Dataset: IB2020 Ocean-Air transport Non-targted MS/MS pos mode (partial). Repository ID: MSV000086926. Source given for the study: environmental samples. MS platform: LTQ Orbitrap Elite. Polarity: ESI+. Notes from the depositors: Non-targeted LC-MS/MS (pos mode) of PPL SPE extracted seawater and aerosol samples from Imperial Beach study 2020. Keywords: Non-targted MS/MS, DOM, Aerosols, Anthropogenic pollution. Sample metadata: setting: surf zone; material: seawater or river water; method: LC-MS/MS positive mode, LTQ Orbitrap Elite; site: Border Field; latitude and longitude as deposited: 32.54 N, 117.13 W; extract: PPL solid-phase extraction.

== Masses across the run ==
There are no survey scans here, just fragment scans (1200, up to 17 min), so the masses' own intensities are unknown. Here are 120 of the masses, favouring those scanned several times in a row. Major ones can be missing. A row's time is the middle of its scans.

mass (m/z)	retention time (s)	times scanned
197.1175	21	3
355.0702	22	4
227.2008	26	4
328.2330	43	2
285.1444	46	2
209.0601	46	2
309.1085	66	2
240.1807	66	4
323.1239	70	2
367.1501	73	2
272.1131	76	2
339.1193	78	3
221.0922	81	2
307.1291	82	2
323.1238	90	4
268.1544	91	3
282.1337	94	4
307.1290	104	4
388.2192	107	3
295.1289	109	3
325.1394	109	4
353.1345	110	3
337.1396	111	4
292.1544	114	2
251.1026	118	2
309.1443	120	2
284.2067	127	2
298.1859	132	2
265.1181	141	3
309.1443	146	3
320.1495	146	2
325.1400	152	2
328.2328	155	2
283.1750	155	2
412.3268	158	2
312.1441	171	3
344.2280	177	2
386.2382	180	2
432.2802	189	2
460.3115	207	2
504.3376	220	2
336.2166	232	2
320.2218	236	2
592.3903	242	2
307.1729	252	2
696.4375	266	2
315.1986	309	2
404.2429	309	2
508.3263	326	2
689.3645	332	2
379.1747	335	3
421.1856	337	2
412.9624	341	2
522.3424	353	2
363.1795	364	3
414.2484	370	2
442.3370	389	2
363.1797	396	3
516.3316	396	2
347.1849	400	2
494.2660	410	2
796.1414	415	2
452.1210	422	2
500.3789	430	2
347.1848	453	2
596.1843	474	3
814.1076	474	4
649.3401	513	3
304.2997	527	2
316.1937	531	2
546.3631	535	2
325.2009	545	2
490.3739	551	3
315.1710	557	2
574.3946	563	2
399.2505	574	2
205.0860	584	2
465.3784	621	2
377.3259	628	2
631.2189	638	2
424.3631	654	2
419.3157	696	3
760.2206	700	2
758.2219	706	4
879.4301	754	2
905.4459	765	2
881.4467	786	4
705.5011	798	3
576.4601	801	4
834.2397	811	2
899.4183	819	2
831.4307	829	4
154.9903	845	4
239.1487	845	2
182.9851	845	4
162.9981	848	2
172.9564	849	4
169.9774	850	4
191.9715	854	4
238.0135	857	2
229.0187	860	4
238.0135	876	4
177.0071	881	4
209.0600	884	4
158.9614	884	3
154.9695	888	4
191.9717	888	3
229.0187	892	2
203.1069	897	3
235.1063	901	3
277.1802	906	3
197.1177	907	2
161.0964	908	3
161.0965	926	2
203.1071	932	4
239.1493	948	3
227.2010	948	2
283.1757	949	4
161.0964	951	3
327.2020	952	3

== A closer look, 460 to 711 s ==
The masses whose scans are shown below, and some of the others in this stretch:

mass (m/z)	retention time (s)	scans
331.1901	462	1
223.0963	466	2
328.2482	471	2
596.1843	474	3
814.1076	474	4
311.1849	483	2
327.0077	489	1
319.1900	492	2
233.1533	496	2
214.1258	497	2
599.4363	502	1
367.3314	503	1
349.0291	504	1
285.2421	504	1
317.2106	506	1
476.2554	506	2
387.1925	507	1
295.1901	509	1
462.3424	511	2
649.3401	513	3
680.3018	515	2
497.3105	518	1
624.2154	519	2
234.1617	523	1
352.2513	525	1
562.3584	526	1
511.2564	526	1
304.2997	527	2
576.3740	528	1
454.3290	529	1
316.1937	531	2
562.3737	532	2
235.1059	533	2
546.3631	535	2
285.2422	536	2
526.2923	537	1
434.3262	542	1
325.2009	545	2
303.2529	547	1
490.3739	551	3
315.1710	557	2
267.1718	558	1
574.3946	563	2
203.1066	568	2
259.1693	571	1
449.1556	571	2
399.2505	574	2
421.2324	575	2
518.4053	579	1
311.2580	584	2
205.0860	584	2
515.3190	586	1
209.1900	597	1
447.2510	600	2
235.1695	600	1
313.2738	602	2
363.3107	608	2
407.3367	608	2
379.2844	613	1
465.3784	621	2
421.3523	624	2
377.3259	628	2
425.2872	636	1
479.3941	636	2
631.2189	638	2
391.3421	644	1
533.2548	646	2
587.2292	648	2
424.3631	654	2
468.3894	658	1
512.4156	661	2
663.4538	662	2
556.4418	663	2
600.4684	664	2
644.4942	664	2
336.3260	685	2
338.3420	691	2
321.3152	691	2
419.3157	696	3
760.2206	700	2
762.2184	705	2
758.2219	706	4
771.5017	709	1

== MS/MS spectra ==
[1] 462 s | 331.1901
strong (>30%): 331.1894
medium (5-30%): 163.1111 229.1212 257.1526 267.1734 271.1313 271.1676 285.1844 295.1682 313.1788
Ion formula C20H27O4+; adduct and structure open. Estimated probability 1.00.
Annotated peaks: 163.1111 C11H15O+; 229.1212 C15H17O2+; 257.1526 C17H21O2+ (loss of C3H6O2); 267.1734 C19H23O+ (loss of CH2O2 + H2O); 271.1313 C17H19O3+ (loss of C3H8O); 271.1676 C18H23O2+ (loss of C2H4O2); 285.1844 C19H25O2+ (loss of CH2O2); 295.1682 C20H23O2+ (loss of 2 H2O); 313.1788 C20H25O3+ (loss of H2O); 331.1894 precursor

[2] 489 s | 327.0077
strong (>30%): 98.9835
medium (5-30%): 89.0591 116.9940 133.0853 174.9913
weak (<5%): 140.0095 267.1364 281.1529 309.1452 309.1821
Ion formula C9H19Cl3O4P+; adduct and structure open. Estimated probability 0.98. Likely class: Organic phosphoric acids and derivatives.
Ranked candidates for C9H18Cl3O4P [M+H]+: Tris(1-chloro-2-propyl)phosphate, CC(CCl)OP(=O)(OC(C)CCl)OC(C)CCl 28%; bis(1-chloropropan-2-yl) 2-chloropropyl phosphate, CC(Cl)COP(=O)(OC(C)CCl)OC(C)CCl 5%; Tris(2-chloropropyl) phosphate, CC(Cl)COP(=O)(OCC(C)Cl)OCC(C)Cl 4%; other 63%

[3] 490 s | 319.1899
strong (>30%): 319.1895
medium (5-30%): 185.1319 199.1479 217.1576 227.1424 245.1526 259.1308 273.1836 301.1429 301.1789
Ion formula C19H27O4+; adduct and structure open. Estimated probability 1.00.
Annotated peaks: 185.1319 C14H17+; 199.1479 C15H19+; 217.1576 C15H21O+; 227.1424 C16H19O+ (loss of C3H8O3); 245.1526 C16H21O2+ (loss of C3H6O2); 273.1836 C18H25O2+ (loss of CH2O2); 301.1789 C19H25O3+ (loss of H2O); 319.1895 precursor

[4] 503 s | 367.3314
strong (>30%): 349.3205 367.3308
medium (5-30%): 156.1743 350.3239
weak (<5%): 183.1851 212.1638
Ion C22H43N2O2+, likely [M+H]+ of C22H42N2O2; structure open. Estimated probability 0.85.
Annotated peaks: 156.1743 C10H22N+; 183.1851 C11H23N2+; 349.3205 C22H41N2O+ (loss of H2O); 367.3308 precursor
Ranked candidates for C22H42N2O2 [M+H]+: 1,13-diazacyclotetracosane-2,14-dione, O=C1CCCCCCCCCCNC(=O)CCCCCCCCCCN1 19%; O=C1CCCCCCCCCCC(=O)NCCCCCCCCCCN1 (in silico) 6%; other 75%

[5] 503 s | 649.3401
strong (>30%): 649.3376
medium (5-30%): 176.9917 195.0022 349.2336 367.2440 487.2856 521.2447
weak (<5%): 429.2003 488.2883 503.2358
Ion formula probably C29H54NaO14+. A better scan would help confirm this.

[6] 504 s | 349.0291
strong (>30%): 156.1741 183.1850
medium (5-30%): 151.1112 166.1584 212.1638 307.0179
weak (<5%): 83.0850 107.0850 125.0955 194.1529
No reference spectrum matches. No formula scored well.

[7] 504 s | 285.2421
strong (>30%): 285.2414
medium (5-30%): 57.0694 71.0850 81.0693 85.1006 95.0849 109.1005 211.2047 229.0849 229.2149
Ion formula C17H33O3+; adduct and structure open. Estimated probability 0.98.
Annotated peaks: 57.0694 C4H9+; 71.0850 C5H11+; 81.0693 C6H9+; 85.1006 C6H13+; 95.0849 C7H11+; 109.1005 C8H13+; 211.2047 C14H27O+ (loss of C3H6O2); 229.2149 C14H29O2+ (loss of C3H4O); 285.2414 precursor

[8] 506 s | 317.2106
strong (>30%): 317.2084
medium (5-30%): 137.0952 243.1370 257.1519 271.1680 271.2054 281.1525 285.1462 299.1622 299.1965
Ion formula C20H29O3+; adduct and structure open. Estimated probability 0.99.
Annotated peaks: 137.0952 C9H13O+; 243.1370 C16H19O2+ (loss of C4H10O); 257.1519 C17H21O2+ (loss of C3H8O); 271.1680 C18H23O2+ (loss of C2H6O); 271.2054 C19H27O+ (loss of CH2O2); 317.2084 precursor

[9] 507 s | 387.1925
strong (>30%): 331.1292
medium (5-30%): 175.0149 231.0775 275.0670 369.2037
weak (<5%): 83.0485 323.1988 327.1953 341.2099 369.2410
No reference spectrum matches. Tentative formulas, best first: C24H28NaO3+, score 0.08. Mass differences fit C4H8 to 331.1292.

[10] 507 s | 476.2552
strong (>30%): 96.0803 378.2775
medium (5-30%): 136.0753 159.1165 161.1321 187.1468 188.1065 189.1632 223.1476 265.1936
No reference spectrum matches. Tentative formulas, best first: C26H39NO5P+, score 0.13. Mass differences fit H3PO4 to 378.2775. Small ions: 161.1321 C12H17+, 159.1165 C12H15+, 136.0753 C8H10NO+, 96.0803 C6H10N+.

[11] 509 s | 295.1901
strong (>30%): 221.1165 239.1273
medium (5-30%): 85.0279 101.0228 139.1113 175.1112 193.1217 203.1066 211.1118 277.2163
Ion C17H27O4+, likely [M+H]+ of C17H26O4; structure open. Estimated probability 0.81.
Annotated peaks: 85.0279 C4H5O2+; 101.0228 C4H5O3+; 139.1113 C9H15O+; 175.1112 C12H15O+; 193.1217 C12H17O2+; 211.1118 C15H15O+; 221.1165 C13H17O3+ (loss of C4H10O); 239.1273 C13H19O4+ (loss of C4H8)

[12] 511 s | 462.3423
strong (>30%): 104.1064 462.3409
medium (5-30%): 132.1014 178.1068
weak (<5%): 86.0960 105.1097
Tentatively LDGCC 14:0, CCCCCCCCCCCCCC(=O)OCC(O)COC(OCC[N+](C)(C)C)C(=O)[O-] or a related isomer (C24H47NO7, [M+H]+). Estimated probability 0.63.
Annotated peaks: 104.1064 C5H14NO+; 132.1014 C6H14NO2+; 178.1068 C7H16NO4+; 462.3409 precursor

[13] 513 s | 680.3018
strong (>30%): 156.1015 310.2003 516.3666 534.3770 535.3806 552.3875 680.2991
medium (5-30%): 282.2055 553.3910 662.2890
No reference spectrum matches. No formula scored well. Mass differences fit H2O to 662.2890. Small ions: 156.1015 C8H14NO2+.

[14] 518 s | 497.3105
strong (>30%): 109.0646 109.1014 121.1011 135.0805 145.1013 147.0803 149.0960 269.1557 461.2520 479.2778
Ion formula probably C27H45O8+. Estimated probability 0.82.
Annotated peaks: 109.0646 C7H9O+; 109.1014 C8H13+; 121.1011 C9H13+; 135.0805 C9H11O+; 145.1013 C11H13+; 147.0803 C10H11O+; 149.0960 C10H13O+

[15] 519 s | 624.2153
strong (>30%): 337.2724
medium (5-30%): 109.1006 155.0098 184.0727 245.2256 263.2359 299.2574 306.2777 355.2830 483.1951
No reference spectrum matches. No formula scored well. Small ions: 109.1006 C8H13+.

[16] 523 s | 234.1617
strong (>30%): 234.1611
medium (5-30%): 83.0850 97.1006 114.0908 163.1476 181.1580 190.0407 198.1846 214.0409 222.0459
Ion formula probably C12H25ClNO+. Estimated probability 0.79.
Annotated peaks: 83.0850 C6H11+; 97.1006 C7H13+; 114.0908 C6H12NO+; 198.1846 C12H24NO+ (loss of HCl); 234.1611 precursor

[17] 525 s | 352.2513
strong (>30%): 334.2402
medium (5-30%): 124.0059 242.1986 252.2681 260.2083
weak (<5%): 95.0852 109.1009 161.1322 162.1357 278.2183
Ion C17H38NO4S+, likely [M+H]+ of C17H37NO4S; structure open. Estimated probability 0.96. Likely class: Organic sulfonic acids and derivatives.
Annotated peaks: 95.0852 C7H11+; 109.1009 C8H13+; 124.0059 C2H6NO3S+; 252.2681 C17H34N+; 334.2402 C17H36NO3S+ (loss of H2O)
Ranked candidates for C17H37NO4S [M+H]+: Capnine, CC(C)CCCCCCCCCCCC(O)C(N)CS(=O)(=O)O 9%; CCCCCCCCCCCCCCC(O)C(N)CS(=O)(=O)O (in silico) 3%; other 88%

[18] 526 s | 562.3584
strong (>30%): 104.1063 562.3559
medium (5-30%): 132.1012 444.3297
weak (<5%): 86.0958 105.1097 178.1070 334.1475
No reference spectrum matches. Tentative formulas, best first: C28H52NO10+, score 0.84. Small ions: 132.1012 C6H14NO2+, 104.1063 C5H14NO+. Possible markers: 104.1063 (choline).

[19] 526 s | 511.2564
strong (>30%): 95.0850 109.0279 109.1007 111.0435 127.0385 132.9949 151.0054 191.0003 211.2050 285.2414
Tentatively the lipid SQMG 14:0 (C23H44O11S, [M+H-H2O]+). Estimated probability 0.51.
Annotated peaks: 95.0850 C7H11+; 109.0279 C6H5O2+; 109.1007 C8H13+; 111.0435 C6H7O2+; 127.0385 C6H7O3+; 132.9949 C4H5O3S+; 151.0054 C4H7O4S+; 191.0003 C6H7O5S+; 211.2050 C14H27O+; 285.2414 C17H33O3+

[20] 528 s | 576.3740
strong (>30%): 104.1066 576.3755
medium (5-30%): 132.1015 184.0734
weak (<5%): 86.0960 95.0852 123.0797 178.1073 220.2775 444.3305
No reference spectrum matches. No formula scored well. Small ions: 132.1015 C6H14NO2+, 123.0797 C8H11O+, 104.1066 C5H14NO+, 95.0852 C7H11+, 86.0960 C5H12N+. Possible markers: 104.1066 (choline).

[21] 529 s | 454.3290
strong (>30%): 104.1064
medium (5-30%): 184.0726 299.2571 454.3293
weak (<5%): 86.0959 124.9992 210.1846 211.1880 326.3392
Probably LPC O-14:0, C22H48NO6P, as [M+H]+. Estimated probability 0.79.
Annotated peaks: 86.0959 C5H12N+; 104.1064 C5H14NO+; 184.0726 C5H15NO4P+; 299.2571 C18H35O3+; 454.3293 precursor

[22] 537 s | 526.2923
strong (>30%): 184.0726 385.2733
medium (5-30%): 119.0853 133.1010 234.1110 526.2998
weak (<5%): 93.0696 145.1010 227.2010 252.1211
Ion formula C27H45NO7P+; adduct and structure open. Estimated probability 1.00. Likely class: Glycerophospholipids.
Annotated peaks: 119.0853 C9H11+; 133.1010 C10H13+; 145.1010 C11H13+; 184.0726 C5H15NO4P+; 234.1110 C13H16NO3+; 252.1211 C13H18NO4+; 385.2733 C25H37O3+

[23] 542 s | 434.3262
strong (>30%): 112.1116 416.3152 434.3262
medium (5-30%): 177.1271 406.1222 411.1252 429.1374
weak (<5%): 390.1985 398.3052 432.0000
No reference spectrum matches. Tentative formulas, best first: C26H44NO4+, score 0.92. If C26H44NO4+: assigned product ions: 416.3152 C26H42NO3+, 398.3052 C26H40NO2+, 177.1271 C12H17O+, 112.1116 C7H14N+. Mass differences fit H2O to 416.3152.

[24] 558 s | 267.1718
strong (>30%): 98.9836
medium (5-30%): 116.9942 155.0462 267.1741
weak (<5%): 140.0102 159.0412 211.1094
Tributyl phosphate, CCCCOP(=O)(OCCCC)OCCCC; C12H27O4P, [M+H]+. No standard was run. Estimated probability 0.90. Likely class: Organic phosphoric acids and derivatives.
Annotated peaks: 98.9836 H4O4P+; 155.0462 C4H12O4P+; 267.1741 precursor
Ranked candidates for C12H27O4P [M+H]+: Tributyl phosphate, CCCCOP(=O)(OCCCC)OCCCC 90%; other 10%

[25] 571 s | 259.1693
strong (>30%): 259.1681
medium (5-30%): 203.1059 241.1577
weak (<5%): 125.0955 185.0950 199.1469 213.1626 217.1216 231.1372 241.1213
Ion formula C17H23O2+; adduct and structure open. Estimated probability 1.00.
Annotated peaks: 125.0955 C8H13O+; 185.0950 C13H13O+ (loss of C4H10O); 199.1469 C15H19+ (loss of C2H4O2); 203.1059 C13H15O2+ (loss of C4H8); 213.1626 C16H21+ (loss of CH2O2); 217.1216 C14H17O2+ (loss of C3H6); 231.1372 C15H19O2+ (loss of C2H4); 241.1577 C17H21O+ (loss of H2O); 259.1681 precursor

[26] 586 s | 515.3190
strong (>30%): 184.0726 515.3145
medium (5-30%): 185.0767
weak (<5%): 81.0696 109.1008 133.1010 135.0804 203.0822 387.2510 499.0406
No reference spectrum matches. No formula scored well. Small ions: 109.1008 C8H13+, 81.0696 C6H9+.

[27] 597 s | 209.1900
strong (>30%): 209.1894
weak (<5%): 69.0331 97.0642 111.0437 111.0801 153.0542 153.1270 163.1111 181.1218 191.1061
Ion C14H25O+, likely [M+H]+ of C14H24O; structure open. Estimated probability 0.93.
Annotated peaks: 69.0331 C4H5O+; 97.0642 C6H9O+; 111.0801 C7H11O+ (loss of C7H14); 153.1270 C10H17O+ (loss of C4H8); 209.1894 precursor

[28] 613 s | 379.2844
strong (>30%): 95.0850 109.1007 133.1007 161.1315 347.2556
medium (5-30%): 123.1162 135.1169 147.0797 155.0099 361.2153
Ion C23H39O4+, likely [M+H]+ of C23H38O4; structure open. Estimated probability 0.85.
Annotated peaks: 95.0850 C7H11+; 109.1007 C8H13+; 123.1162 C9H15+; 133.1007 C10H13+; 135.1169 C10H15+; 147.0797 C10H11O+; 161.1315 C12H17+; 347.2556 C22H35O3+ (loss of CH4O)
Ranked candidates for C23H38O4 [M+H]+: Meteneprost, C=C1CC(O)C(C=CC(O)C(C)(C)CCCC)C1CC=CCCCC(=O)O 17%; Cyahookerin E, COC1CC2C3=C(C(C)C)CCC3(C)CCC2(C)C(O)C=C1C(OC)OC 6%; COC1(OC)CCC2(C)C(CCC3C2CCC2(C)C(OC(C)=O)CCC32)C1 5%; other 72%

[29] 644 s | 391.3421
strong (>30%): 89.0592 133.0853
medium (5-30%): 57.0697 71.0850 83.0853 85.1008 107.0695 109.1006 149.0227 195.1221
Ion C22H47O5+, likely [M+H]+ of C22H46O5; structure open. Estimated probability 0.95. Likely class: Organooxygen compounds.
Annotated peaks: 57.0697 C4H9+; 71.0850 C5H11+; 83.0853 C6H11+; 85.1008 C6H13+; 107.0695 C4H11O3+; 109.1006 C8H13+; 195.1221 C8H19O5+
Ranked candidates for C22H46O5 [M+H]+: 2-[2-[2-(2-tetradecoxyethoxy)ethoxy]ethoxy]ethanol, CCCCCCCCCCCCCCOCCOCCOCCOCCO 37%; other 63%

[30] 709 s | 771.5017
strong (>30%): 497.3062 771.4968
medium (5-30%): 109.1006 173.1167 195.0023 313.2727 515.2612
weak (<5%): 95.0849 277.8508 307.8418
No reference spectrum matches. No formula scored well. Small ions: 173.1167 C9H17O3+, 109.1006 C8H13+.

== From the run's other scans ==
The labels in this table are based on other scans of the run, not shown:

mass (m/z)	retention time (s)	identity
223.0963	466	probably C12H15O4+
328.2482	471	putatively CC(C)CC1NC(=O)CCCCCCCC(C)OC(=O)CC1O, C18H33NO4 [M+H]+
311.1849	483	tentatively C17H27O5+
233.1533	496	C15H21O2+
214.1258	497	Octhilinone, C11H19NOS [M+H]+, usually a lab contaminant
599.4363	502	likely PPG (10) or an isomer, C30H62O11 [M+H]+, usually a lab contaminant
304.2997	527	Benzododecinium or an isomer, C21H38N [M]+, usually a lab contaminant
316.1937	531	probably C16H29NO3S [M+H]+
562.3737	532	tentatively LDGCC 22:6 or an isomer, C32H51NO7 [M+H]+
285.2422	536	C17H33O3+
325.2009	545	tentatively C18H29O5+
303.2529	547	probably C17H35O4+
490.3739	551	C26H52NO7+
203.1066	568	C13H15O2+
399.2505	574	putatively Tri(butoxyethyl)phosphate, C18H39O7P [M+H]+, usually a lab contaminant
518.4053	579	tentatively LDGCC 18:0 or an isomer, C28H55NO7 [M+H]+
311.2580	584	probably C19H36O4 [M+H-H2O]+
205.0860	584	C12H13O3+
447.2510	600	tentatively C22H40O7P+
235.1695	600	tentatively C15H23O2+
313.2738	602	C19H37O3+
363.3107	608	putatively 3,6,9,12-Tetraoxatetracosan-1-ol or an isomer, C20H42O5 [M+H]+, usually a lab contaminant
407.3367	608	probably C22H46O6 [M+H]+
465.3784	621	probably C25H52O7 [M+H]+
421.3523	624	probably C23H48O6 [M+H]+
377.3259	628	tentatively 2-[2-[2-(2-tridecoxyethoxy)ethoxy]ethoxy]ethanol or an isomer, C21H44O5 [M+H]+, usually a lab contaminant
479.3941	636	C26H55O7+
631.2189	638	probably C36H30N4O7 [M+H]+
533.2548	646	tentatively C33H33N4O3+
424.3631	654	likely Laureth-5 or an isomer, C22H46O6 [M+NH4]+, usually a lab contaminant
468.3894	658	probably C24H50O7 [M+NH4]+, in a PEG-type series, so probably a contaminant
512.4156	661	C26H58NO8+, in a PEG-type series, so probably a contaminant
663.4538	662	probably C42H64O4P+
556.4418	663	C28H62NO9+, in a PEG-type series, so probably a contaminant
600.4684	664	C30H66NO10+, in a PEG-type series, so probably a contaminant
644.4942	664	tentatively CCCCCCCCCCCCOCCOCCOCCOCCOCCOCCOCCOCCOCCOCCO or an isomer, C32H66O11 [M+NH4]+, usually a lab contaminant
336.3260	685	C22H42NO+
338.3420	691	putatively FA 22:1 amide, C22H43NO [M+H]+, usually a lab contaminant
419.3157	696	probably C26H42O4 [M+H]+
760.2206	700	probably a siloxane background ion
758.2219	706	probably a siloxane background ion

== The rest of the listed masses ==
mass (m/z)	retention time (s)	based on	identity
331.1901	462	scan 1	C20H27O4+
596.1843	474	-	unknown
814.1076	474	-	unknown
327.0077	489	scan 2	C9H19Cl3O4P+
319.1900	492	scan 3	C19H27O4+
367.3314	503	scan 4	probably C22H42N2O2 [M+H]+
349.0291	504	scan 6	unknown
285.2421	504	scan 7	C17H33O3+
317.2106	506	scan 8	C20H29O3+
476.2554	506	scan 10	unknown
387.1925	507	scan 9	unknown
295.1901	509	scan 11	probably C17H26O4 [M+H]+
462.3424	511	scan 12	tentatively LDGCC 14:0 or an isomer, C24H47NO7 [M+H]+
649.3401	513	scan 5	tentatively C29H54NaO14+
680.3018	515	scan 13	unknown
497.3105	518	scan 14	tentatively C27H45O8+
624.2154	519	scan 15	unknown
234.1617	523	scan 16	tentatively C12H25ClNO+
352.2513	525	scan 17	probably C17H37NO4S [M+H]+
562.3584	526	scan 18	unknown
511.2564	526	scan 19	tentatively SQMG 14:0, C23H44O11S [M+H-H2O]+
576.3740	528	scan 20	unknown
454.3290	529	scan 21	likely LPC O-14:0, C22H48NO6P [M+H]+
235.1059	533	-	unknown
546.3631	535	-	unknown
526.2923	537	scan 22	C27H45NO7P+
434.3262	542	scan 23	unknown
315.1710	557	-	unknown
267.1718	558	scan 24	Tributyl phosphate, C12H27O4P [M+H]+, usually a lab contaminant
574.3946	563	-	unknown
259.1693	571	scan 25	C17H23O2+
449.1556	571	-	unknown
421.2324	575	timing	probably [M+Na]+ of the molecule that gives 399.2505 (putatively Tri(butoxyethyl)phosphate), usually a lab contaminant
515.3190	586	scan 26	unknown
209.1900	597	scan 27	probably C14H24O [M+H]+
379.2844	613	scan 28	probably C23H38O4 [M+H]+
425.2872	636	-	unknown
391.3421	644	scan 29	probably C22H46O5 [M+H]+
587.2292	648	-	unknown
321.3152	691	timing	probably [M+H-NH3]+ of the molecule that gives 338.3420 (putatively FA 22:1 amide), usually a lab contaminant
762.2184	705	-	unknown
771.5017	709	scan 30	unknown

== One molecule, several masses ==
- At 574 s, 2 masses probably come from one molecule, putatively Tri(butoxyethyl)phosphate (C18H39O7P), usually a lab contaminant: 399.2505 [M+H]+ and 421.2324 [M+Na]+.
- At 691 s, 2 masses probably come from one molecule, putatively FA 22:1 amide (C22H43NO), usually a lab contaminant: 338.3420 [M+H]+ and 321.3152 [M+H-NH3]+.